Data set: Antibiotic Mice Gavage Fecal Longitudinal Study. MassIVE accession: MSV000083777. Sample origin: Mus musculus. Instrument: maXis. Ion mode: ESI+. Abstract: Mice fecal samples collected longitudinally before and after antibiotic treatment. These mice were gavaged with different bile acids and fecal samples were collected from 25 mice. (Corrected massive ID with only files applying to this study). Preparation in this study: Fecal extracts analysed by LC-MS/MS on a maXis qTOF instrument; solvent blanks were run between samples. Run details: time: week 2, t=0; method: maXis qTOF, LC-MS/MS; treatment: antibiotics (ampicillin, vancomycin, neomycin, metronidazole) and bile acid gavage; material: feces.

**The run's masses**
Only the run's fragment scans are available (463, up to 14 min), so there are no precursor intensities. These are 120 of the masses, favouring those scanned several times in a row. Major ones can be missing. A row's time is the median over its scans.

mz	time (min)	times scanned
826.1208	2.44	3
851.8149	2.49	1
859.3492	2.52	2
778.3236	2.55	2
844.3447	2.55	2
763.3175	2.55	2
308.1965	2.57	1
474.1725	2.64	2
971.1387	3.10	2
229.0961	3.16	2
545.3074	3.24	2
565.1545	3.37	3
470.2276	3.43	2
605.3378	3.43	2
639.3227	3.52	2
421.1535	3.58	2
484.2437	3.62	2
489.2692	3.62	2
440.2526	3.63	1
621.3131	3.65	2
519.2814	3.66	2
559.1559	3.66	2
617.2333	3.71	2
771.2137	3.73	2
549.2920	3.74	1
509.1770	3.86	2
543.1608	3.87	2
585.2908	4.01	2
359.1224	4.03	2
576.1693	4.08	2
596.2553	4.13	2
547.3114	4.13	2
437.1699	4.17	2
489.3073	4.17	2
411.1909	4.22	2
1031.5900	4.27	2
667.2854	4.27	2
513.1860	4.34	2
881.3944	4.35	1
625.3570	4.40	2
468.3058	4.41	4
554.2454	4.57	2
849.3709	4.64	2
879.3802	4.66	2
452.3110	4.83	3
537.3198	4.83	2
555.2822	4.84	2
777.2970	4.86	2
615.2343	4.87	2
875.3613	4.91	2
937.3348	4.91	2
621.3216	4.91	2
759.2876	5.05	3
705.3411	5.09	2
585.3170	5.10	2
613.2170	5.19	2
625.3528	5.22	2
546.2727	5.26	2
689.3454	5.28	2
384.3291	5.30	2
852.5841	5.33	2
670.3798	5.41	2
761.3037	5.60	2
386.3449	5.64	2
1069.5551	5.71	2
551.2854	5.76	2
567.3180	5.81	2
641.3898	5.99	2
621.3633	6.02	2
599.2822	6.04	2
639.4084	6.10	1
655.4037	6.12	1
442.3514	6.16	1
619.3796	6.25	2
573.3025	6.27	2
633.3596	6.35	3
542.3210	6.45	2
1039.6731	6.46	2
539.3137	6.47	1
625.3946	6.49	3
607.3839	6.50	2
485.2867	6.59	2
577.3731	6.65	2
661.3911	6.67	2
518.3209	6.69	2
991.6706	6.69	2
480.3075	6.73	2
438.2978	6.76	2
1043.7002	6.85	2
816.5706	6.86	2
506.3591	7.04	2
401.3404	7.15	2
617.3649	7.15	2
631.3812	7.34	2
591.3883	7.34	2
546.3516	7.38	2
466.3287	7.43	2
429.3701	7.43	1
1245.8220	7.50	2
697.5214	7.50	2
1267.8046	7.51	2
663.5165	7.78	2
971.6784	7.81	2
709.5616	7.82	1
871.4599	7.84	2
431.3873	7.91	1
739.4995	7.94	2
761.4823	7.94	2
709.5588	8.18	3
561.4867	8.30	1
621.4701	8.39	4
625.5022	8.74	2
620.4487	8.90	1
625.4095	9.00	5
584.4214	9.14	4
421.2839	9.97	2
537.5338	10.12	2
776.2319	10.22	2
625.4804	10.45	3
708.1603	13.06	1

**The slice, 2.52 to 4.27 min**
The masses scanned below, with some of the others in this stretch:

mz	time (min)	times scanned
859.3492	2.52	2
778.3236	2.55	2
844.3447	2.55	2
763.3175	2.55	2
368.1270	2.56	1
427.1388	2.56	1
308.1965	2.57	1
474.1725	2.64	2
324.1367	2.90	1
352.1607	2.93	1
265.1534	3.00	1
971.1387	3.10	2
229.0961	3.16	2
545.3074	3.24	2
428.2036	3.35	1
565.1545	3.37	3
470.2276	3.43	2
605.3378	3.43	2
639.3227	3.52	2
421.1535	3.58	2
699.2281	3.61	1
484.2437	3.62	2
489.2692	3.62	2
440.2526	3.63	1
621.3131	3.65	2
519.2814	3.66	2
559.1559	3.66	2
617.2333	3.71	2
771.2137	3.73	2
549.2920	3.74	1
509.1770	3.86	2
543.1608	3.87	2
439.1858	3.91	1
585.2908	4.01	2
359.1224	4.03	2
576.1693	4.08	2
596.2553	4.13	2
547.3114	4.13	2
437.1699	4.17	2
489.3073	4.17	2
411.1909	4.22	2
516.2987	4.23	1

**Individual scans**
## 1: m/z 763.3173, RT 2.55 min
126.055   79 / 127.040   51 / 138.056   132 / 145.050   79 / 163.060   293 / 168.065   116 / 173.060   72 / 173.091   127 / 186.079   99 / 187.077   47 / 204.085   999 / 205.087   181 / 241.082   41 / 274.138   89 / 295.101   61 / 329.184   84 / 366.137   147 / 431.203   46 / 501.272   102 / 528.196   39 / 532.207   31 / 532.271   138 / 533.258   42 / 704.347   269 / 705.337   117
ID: Fragments with one fitting formula: 173.091 C7H13N2O3+, 126.055 C6H8NO2+.

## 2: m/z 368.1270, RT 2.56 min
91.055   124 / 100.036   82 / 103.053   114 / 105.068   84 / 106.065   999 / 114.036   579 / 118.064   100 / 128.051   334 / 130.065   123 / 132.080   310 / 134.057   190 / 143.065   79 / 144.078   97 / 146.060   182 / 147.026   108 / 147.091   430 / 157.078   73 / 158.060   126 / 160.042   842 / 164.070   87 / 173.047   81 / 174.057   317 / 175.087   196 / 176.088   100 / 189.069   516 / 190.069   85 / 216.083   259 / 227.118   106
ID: Ion C16H22N3O5S+, likely [M+H]+ of C16H21N3O5S; structure open. Confidence 0.94.
Assigned peaks:
  227.118 = C14H15N2O+
  216.083 = C13H14NS+
  175.087 = C10H11N2O+
  164.070 = C9H10NO2+
  160.042 = C6H10NO2S+
  158.060 = C10H8NO+
  147.091 = C9H11N2+
  147.026 = C9H7S+
  146.060 = C9H8NO+
  132.080 = C9H10N+
  130.065 = C9H8N+
  118.064 = C8H8N+
  114.036 = C5H8NS+
  106.065 = C7H8N+
  103.053 = C8H7+
  91.055 = C7H7+
Ranked candidates for C16H21N3O5S [M+H]+:
  CC1(C)SC(C(NC(=O)C(N)c2ccccc2)C(=O)O)NC1C(=O)O 48%
  other 52%

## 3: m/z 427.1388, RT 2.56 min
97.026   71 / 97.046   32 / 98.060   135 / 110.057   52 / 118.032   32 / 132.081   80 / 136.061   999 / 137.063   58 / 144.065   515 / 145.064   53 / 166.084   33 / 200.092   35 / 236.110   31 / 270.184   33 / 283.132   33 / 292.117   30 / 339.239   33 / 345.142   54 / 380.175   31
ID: Ion C16H23N6O6S+, likely [M+H]+ of C16H22N6O6S; structure open. Confidence 0.91. Class: 5'-deoxyribonucleosides.
Assigned peaks:
  145.064 = C10H9O+
  144.065 = C6H10NO3+
  132.081 = C9H10N+
  98.060 = C5H8NO+
Ranked candidates for C16H22N6O6S [M+H]+:
  CC(=O)NC(CCSCC1OC(n2cnc3c(N)ncnc32)C(O)C1O)C(=O)O (in silico) 21%
  other 79%

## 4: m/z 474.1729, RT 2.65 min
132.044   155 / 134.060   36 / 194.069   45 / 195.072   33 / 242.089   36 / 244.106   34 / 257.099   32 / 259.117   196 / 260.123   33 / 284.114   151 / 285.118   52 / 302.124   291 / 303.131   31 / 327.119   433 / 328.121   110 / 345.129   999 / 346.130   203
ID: Likely Folinic acid, Nc1nc(=O)c2c([nH]1)NCC(CNc1ccc(C(=O)NC(CCC(=O)O)C(=O)O)cc1)N2C=O (C20H23N7O7, [M+H]+). Confidence 0.75. Class: Carboxylic acids and derivatives.
Assigned peaks:
  345.129 = C15H17N6O4+
  284.114 = C14H14N5O2+
  132.044 = C8H6NO+
Ranked candidates for C20H23N7O7 [M+H]+:
  Folinic acid, Nc1nc(=O)c2c([nH]1)NCC(CNc1ccc(C(=O)NC(CCC(=O)O)C(=O)O)cc1)N2C=O 75%
  CN1C(=O)c2nc(N)nc(=O)n2CC1CNc1ccc(C(=O)NC(CCC(=O)O)C(=O)O)cc1 5%
  10-Formyltetrahydrofolate, Nc1nc2c(c(=O)[nH]1)NC(CN(C=O)c1ccc(C(=O)NC(CCC(=O)O)C(=O)O)cc1)CN2 3%
  other 17%

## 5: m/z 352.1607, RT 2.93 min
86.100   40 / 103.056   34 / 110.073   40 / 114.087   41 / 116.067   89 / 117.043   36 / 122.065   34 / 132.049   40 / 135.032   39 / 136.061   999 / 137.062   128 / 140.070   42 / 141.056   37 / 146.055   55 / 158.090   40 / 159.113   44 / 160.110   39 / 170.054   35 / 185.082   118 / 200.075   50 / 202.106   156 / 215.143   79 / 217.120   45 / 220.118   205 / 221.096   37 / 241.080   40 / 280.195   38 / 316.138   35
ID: Ion C15H22N5O5+, likely [M+H]+ of C15H21N5O5; structure open. Confidence 0.90. Class: Purine nucleosides.
Assigned peaks:
  159.113 = C7H15N2O2+
  140.070 = C7H10NO2+
  136.061 = C5H6N5+
Ranked candidates for C15H21N5O5 [M+H]+:
  N-2-Hydroxycyclopentyladenosine, OCC1OC(n2cnc3c(NC4CCCC4O)ncnc32)C(O)C1O 15%
  other 85%

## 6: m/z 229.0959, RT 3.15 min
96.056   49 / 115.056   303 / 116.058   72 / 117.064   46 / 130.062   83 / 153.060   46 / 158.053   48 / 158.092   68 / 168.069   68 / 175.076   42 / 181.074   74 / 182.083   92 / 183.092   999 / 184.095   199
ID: Tentative composition C13H13N2O2+. The call may need more than this one scan. Confidence 0.57.
Assigned peaks:
  183.092 = C12H11N2+ loss of CH2O2
Ranked candidates for C13H12N2O2 [M+H]+:
  CC1=NC(C(=O)O)Cc2c1[nH]c1ccccc21 38%
  other 62%

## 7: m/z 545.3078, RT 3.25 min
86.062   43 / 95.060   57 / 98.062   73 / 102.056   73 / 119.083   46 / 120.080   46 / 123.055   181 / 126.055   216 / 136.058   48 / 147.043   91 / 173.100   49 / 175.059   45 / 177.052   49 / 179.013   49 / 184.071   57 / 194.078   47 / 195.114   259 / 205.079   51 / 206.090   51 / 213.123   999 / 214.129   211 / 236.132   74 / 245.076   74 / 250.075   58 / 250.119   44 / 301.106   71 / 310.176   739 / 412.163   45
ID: Ion C27H41N6O6+, likely [M+H]+ of C27H40N6O6; structure open. A better scan would help confirm this. Confidence 0.73.
Assigned peaks:
  310.176 = C15H24N3O4+
  301.106 = C17H17O5+
  250.119 = C12H16N3O3+
  213.123 = C10H17N2O3+
  184.071 = C7H10N3O3+
  177.052 = C6H5N6O+
  147.043 = C9H7O2+
  126.055 = C6H8NO2+
  123.055 = C6H7N2O+
  120.080 = C8H10N+
  95.060 = C5H7N2+

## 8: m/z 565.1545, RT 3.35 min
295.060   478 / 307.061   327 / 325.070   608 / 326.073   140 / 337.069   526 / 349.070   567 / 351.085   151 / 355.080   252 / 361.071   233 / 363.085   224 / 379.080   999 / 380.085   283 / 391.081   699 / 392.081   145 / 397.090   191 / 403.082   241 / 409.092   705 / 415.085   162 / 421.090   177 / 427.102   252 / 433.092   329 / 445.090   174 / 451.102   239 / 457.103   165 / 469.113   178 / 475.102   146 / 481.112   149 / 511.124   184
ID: Ion formula C26H29O14+; adduct and structure open. Confidence 1.00. Class: Flavonoids.
Assigned peaks:
  511.124 = C26H23O11+ loss of 3 H2O
  481.112 = C25H21O10+
  475.102 = C26H19O9+
  469.113 = C24H21O10+
  451.102 = C24H19O9+
  445.090 = C25H17O8+
  433.092 = C24H17O8+
  427.102 = C22H19O9+
  421.090 = C23H17O8+
  415.085 = C17H19O12+
  403.082 = C23H15O7+
  397.090 = C21H17O8+
  355.080 = C19H15O7+
  351.085 = C20H15O6+
  337.069 = C19H13O6+
  325.070 = C18H13O6+
  307.061 = C18H11O5+
  295.060 = C17H11O5+

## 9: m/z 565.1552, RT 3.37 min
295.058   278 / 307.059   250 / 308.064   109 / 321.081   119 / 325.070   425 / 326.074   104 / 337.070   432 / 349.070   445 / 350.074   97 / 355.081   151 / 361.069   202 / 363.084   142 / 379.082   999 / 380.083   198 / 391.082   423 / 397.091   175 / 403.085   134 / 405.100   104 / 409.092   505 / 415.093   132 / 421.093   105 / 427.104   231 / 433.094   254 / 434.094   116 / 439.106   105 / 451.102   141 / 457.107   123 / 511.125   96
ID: Ion formula C26H29O14+; adduct and structure open. Much of the strong signal is not assigned to this ion.

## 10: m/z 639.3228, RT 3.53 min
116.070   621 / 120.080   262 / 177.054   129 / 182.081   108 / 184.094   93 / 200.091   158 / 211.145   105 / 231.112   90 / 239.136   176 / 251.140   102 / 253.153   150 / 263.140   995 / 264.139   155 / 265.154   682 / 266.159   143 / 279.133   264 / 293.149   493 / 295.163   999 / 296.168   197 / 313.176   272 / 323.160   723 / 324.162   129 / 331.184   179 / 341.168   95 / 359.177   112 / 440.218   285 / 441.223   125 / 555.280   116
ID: Ion C30H47N4O11+, likely [M+H]+ of C30H46N4O11; structure open. Confidence 0.70.
Assigned peaks:
  440.218 = C26H32O6+•
  359.177 = C11H27N4O9+
  331.184 = C15H27N2O6+
  323.160 = C16H23N2O5+
  313.176 = C15H25N2O5+
  295.163 = C15H23N2O4+
  293.149 = C15H21N2O4+
  279.133 = C14H19N2O4+
  265.154 = C14H21N2O3+
  264.139 = C18H18NO+
  263.140 = C14H19N2O3+
  253.153 = C13H21N2O3+
  251.140 = C16H17N3+•
  239.136 = C7H19N4O5+
  231.112 = C13H15N2O2+
  211.145 = C11H19N2O2+
  200.091 = C9H14NO4+
  182.081 = C9H12NO3+
  177.054 = C10H9O3+
  120.080 = C8H10N+
  116.070 = C5H10NO2+
Ranked candidates for C30H46N4O11 [M+H]+:
  CC(C)CC(NC(=O)C(NCC(=O)C(O)C(O)C(O)CO)C(C)O)C(=O)NC(Cc1ccccc1)C(=O)N1CCCC1C(=O)O (in silico) 11%
  CCC(C)C(NC(=O)C(NCC(=O)C(O)C(O)C(O)CO)C(C)O)C(=O)NC(Cc1ccccc1)C(=O)N1CCCC1C(=O)O (in silico) 6%
  other 83%

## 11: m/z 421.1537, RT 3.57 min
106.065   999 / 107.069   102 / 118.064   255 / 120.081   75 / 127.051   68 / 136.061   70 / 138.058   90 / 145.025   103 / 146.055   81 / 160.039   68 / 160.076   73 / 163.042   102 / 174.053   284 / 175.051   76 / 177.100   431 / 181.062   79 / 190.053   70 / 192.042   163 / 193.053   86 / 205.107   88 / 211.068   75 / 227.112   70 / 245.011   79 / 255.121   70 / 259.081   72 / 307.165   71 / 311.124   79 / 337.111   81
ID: Tentatively CC(N)C(=O)NC(C(=O)NC1C(=O)N2C1SC(C)(C)C2C(=O)O)c1ccccc1 or a related isomer (C19H24N4O5S, [M+H]+). Confidence 0.50.
Assigned peaks:
  307.165 = C16H23N2O4+
  259.081 = C12H11N4O3+
  255.121 = C17H19S+
  227.112 = C9H15N4O3+
  205.107 = C9H17O5+
  190.053 = C7H12NO3S+
  174.053 = C8H6N4O+•
  163.042 = C6H11O3S+
  160.076 = C10H10NO+
  160.039 = C9H6NO2+
  146.055 = C4H8N3O3+
  145.025 = C4H5N2O4+
  138.058 = C4H12NO2S+
  136.061 = C4H10NO4+
  120.081 = C8H10N+
  118.064 = C8H8N+
  106.065 = C7H8N+
Ranked candidates for C19H24N4O5S [M+H]+:
  CC(N)C(=O)NC(C(=O)NC1C(=O)N2C1SC(C)(C)C2C(=O)O)c1ccccc1 40%
  other 60%

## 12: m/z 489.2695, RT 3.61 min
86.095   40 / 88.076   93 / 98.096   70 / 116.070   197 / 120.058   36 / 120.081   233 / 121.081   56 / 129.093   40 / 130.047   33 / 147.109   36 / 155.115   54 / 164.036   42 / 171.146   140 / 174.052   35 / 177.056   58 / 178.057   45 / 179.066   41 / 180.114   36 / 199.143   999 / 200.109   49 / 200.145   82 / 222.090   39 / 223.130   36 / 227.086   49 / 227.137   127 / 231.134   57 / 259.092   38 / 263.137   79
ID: Tentative composition C25H37N4O6+. Confidence 0.77.
Assigned peaks:
  231.134 = C10H19N2O4+
  227.086 = C18H11+
  199.143 = C10H19N2O2+
  179.066 = C5H11N2O5+
  120.081 = C8H10N+
  116.070 = C5H10NO2+
  98.096 = C6H12N+
  88.076 = C4H10NO+

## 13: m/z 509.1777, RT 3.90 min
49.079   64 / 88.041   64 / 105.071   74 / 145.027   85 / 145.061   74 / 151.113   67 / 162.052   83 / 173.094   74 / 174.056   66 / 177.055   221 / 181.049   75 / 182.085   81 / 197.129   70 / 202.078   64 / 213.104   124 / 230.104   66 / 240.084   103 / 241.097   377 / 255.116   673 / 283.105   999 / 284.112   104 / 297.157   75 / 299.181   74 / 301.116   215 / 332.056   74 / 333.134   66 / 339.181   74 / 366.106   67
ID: No annotation.

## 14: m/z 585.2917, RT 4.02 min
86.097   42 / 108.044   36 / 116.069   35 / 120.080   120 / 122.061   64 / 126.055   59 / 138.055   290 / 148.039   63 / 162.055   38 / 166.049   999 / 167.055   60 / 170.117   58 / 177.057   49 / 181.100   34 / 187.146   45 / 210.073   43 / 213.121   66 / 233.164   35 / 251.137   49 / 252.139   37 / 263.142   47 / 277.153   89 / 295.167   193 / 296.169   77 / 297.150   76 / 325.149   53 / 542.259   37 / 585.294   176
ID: Fragments with one fitting formula: 138.055 C7H8NO2+, 126.055 C6H8NO2+, 120.080 C8H10N+.

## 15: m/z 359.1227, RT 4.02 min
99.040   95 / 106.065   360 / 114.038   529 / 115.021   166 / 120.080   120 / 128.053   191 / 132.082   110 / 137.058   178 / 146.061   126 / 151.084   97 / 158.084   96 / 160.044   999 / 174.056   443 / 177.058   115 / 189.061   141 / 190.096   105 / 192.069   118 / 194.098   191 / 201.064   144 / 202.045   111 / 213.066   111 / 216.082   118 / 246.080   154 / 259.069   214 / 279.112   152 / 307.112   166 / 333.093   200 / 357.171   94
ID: Precursor loses C6H10O4 to 213.066. Fragments with one fitting formula: 120.080 C8H10N+, 106.065 C7H8N+.

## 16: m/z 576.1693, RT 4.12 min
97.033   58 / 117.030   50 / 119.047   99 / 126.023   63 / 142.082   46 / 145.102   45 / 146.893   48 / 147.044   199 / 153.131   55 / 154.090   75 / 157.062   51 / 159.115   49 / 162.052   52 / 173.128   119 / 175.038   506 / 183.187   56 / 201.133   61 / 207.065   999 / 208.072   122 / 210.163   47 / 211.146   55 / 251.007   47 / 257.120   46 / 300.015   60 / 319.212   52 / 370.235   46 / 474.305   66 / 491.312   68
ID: Tentative composition C27H30NO13+. Confidence 0.72.
Assigned peaks:
  208.072 = C11H12O4+•
  207.065 = C11H11O4+
  175.038 = C10H7O3+
  147.044 = C9H7O2+

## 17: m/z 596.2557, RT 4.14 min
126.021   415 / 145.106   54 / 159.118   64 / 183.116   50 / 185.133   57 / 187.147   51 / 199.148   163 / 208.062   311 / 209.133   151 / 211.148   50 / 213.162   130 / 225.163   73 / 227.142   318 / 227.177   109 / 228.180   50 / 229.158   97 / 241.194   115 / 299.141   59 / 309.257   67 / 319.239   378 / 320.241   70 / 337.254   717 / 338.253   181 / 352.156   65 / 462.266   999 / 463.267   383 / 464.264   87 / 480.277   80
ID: Tentatively 3-Sulfocholyltaurine, CC(CCC(=O)NCCS(=O)(=O)O)C1CCC2C3C(O)CC4CC(OS(=O)(=O)O)CCC4(C)C3CC(O)C12C or a related isomer (C26H45NO10S2, [M+H]+). Confidence 0.52. Class: Steroids and steroid derivatives.
Assigned peaks:
  480.277 = C22H42NO10+
  462.266 = C22H40NO9+
  352.156 = C18H26NO4S+
  338.253 = C16H36NO6+
  309.257 = C23H33+
  299.141 = C22H19O+
  241.194 = C18H25+
  229.158 = C16H21O+
  227.142 = C16H19O+
  225.163 = C17H21+
  213.162 = C16H21+
  211.148 = C16H19+
  209.133 = C16H17+
  199.148 = C15H19+
  185.133 = C14H17+
  183.116 = C14H15+
  126.021 = C2H8NO3S+
Ranked candidates for C26H45NO10S2 [M+H]+:
  3-Sulfocholyltaurine, CC(CCC(=O)NCCS(=O)(=O)O)C1CCC2C3C(O)CC4CC(OS(=O)(=O)O)CCC4(C)C3CC(O)C12C 40%
  CC(CCC(=O)NCCS(=O)(=O)O)C1CCC2C3C(OS(=O)(=O)O)CC4CC(O)CCC4(C)C3CC(O)C12C 13%
  CC(CCC(=O)NCCS(=O)(=O)O)C1CCC2C3C(OS(=O)(=O)O)C(O)C4CC(O)CCC4(C)C3CCC12C 6%
  other 41%

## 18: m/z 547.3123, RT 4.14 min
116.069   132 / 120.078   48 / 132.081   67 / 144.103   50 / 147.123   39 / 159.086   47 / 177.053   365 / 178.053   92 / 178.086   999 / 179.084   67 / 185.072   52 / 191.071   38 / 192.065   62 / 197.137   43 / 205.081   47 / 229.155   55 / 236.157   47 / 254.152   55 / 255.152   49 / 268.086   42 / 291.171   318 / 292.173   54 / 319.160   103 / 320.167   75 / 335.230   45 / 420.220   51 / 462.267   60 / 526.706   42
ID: Ion C28H43N4O7+, likely [M+H]+ of C28H42N4O7; structure open. Confidence 0.73.
Assigned peaks:
  319.160 = C12H23N4O6+
  291.171 = C16H23N2O3+
  268.086 = C18H10N3+
  229.155 = C11H21N2O3+
  205.081 = C7H13N2O5+
  192.065 = C10H10NO3+
  179.084 = C14H11+
  178.086 = C10H12NO2+
  177.053 = C8H7N3O2+•
  132.081 = C9H10N+

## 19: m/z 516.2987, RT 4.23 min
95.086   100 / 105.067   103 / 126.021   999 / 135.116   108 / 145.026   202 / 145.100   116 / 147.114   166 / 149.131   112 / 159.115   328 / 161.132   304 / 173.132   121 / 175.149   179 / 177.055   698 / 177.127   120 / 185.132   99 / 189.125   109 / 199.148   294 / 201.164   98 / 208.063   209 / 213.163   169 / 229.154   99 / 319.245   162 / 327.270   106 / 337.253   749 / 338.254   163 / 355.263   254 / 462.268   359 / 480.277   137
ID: [M+H]+ of C26H45NO7S. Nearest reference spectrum taurohyocholic acid, CC(CCC(=O)NCCS(=O)(=O)O)C1CCC2C3C(O)C(O)C4CC(O)CCC4(C)C3CCC12C; the fit is partial, so an isomer is as likely. Compound class: Steroids and steroid derivatives.
Assigned peaks:
  480.277 = C26H42NO5S+ loss of 2 H2O
  462.268 = C26H40NO4S+ loss of 3 H2O
  355.263 = C24H35O2+
  337.253 = C24H33O+
  319.245 = C21H35S+
  213.163 = C16H21+
  208.063 = C7H14NO4S+
  199.148 = C15H19+
  185.132 = C14H17+
  177.127 = C12H17O+
  175.149 = C13H19+
  173.132 = C13H17+
  161.132 = C12H17+
  145.100 = C11H13+
  126.021 = C2H8NO3S+

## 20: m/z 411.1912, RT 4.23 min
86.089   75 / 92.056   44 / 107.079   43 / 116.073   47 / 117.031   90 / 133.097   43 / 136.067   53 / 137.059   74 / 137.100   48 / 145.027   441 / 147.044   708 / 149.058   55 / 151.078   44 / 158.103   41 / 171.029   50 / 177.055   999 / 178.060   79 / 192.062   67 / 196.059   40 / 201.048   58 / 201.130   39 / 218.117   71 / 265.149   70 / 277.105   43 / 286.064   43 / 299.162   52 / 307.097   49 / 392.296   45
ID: Ion formula C23H27N2O5+; adduct and structure open. A better scan would help confirm this.

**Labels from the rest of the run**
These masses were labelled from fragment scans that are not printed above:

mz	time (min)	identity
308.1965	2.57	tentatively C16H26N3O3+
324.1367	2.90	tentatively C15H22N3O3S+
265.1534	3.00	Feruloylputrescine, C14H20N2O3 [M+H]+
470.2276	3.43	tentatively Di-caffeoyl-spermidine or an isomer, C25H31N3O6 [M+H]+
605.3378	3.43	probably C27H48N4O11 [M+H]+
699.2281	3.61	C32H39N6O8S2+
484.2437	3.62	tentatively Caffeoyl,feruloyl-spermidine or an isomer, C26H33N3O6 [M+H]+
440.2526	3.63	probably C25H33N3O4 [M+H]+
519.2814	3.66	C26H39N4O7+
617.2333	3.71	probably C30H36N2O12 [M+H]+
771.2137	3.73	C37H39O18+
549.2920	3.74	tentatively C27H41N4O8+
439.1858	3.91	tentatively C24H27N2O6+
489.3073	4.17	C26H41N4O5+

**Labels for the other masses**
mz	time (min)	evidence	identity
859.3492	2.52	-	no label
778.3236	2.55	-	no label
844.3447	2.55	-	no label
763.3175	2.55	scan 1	no label
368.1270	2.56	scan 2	probably C16H21N3O5S [M+H]+
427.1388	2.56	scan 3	probably C16H22N6O6S [M+H]+
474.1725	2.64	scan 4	likely Folinic acid, C20H23N7O7 [M+H]+
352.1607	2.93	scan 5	probably C15H21N5O5 [M+H]+
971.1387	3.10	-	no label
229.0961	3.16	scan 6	tentatively C13H13N2O2+
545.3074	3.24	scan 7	probably C27H40N6O6 [M+H]+
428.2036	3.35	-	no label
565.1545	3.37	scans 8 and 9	C26H29O14+
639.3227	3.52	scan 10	probably C30H46N4O11 [M+H]+
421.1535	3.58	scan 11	tentatively CC(N)C(=O)NC(C(=O)NC1C(=O)N2C1SC(C)(C)C2C(=O)O)c1ccccc1 or an isomer, C19H24N4O5S [M+H]+
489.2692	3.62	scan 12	tentatively C25H37N4O6+
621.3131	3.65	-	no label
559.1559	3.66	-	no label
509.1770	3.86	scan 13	no label
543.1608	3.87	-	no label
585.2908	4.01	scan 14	no label
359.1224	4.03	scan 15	no label
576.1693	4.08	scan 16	tentatively C27H30NO13+
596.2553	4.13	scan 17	tentatively 3-Sulfocholyltaurine or an isomer, C26H45NO10S2 [M+H]+
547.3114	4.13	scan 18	probably C28H42N4O7 [M+H]+
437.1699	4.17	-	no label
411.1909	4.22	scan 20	probably C23H27N2O5+
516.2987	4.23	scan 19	tentatively taurohyocholic acid or an isomer, C26H45NO7S [M+H]+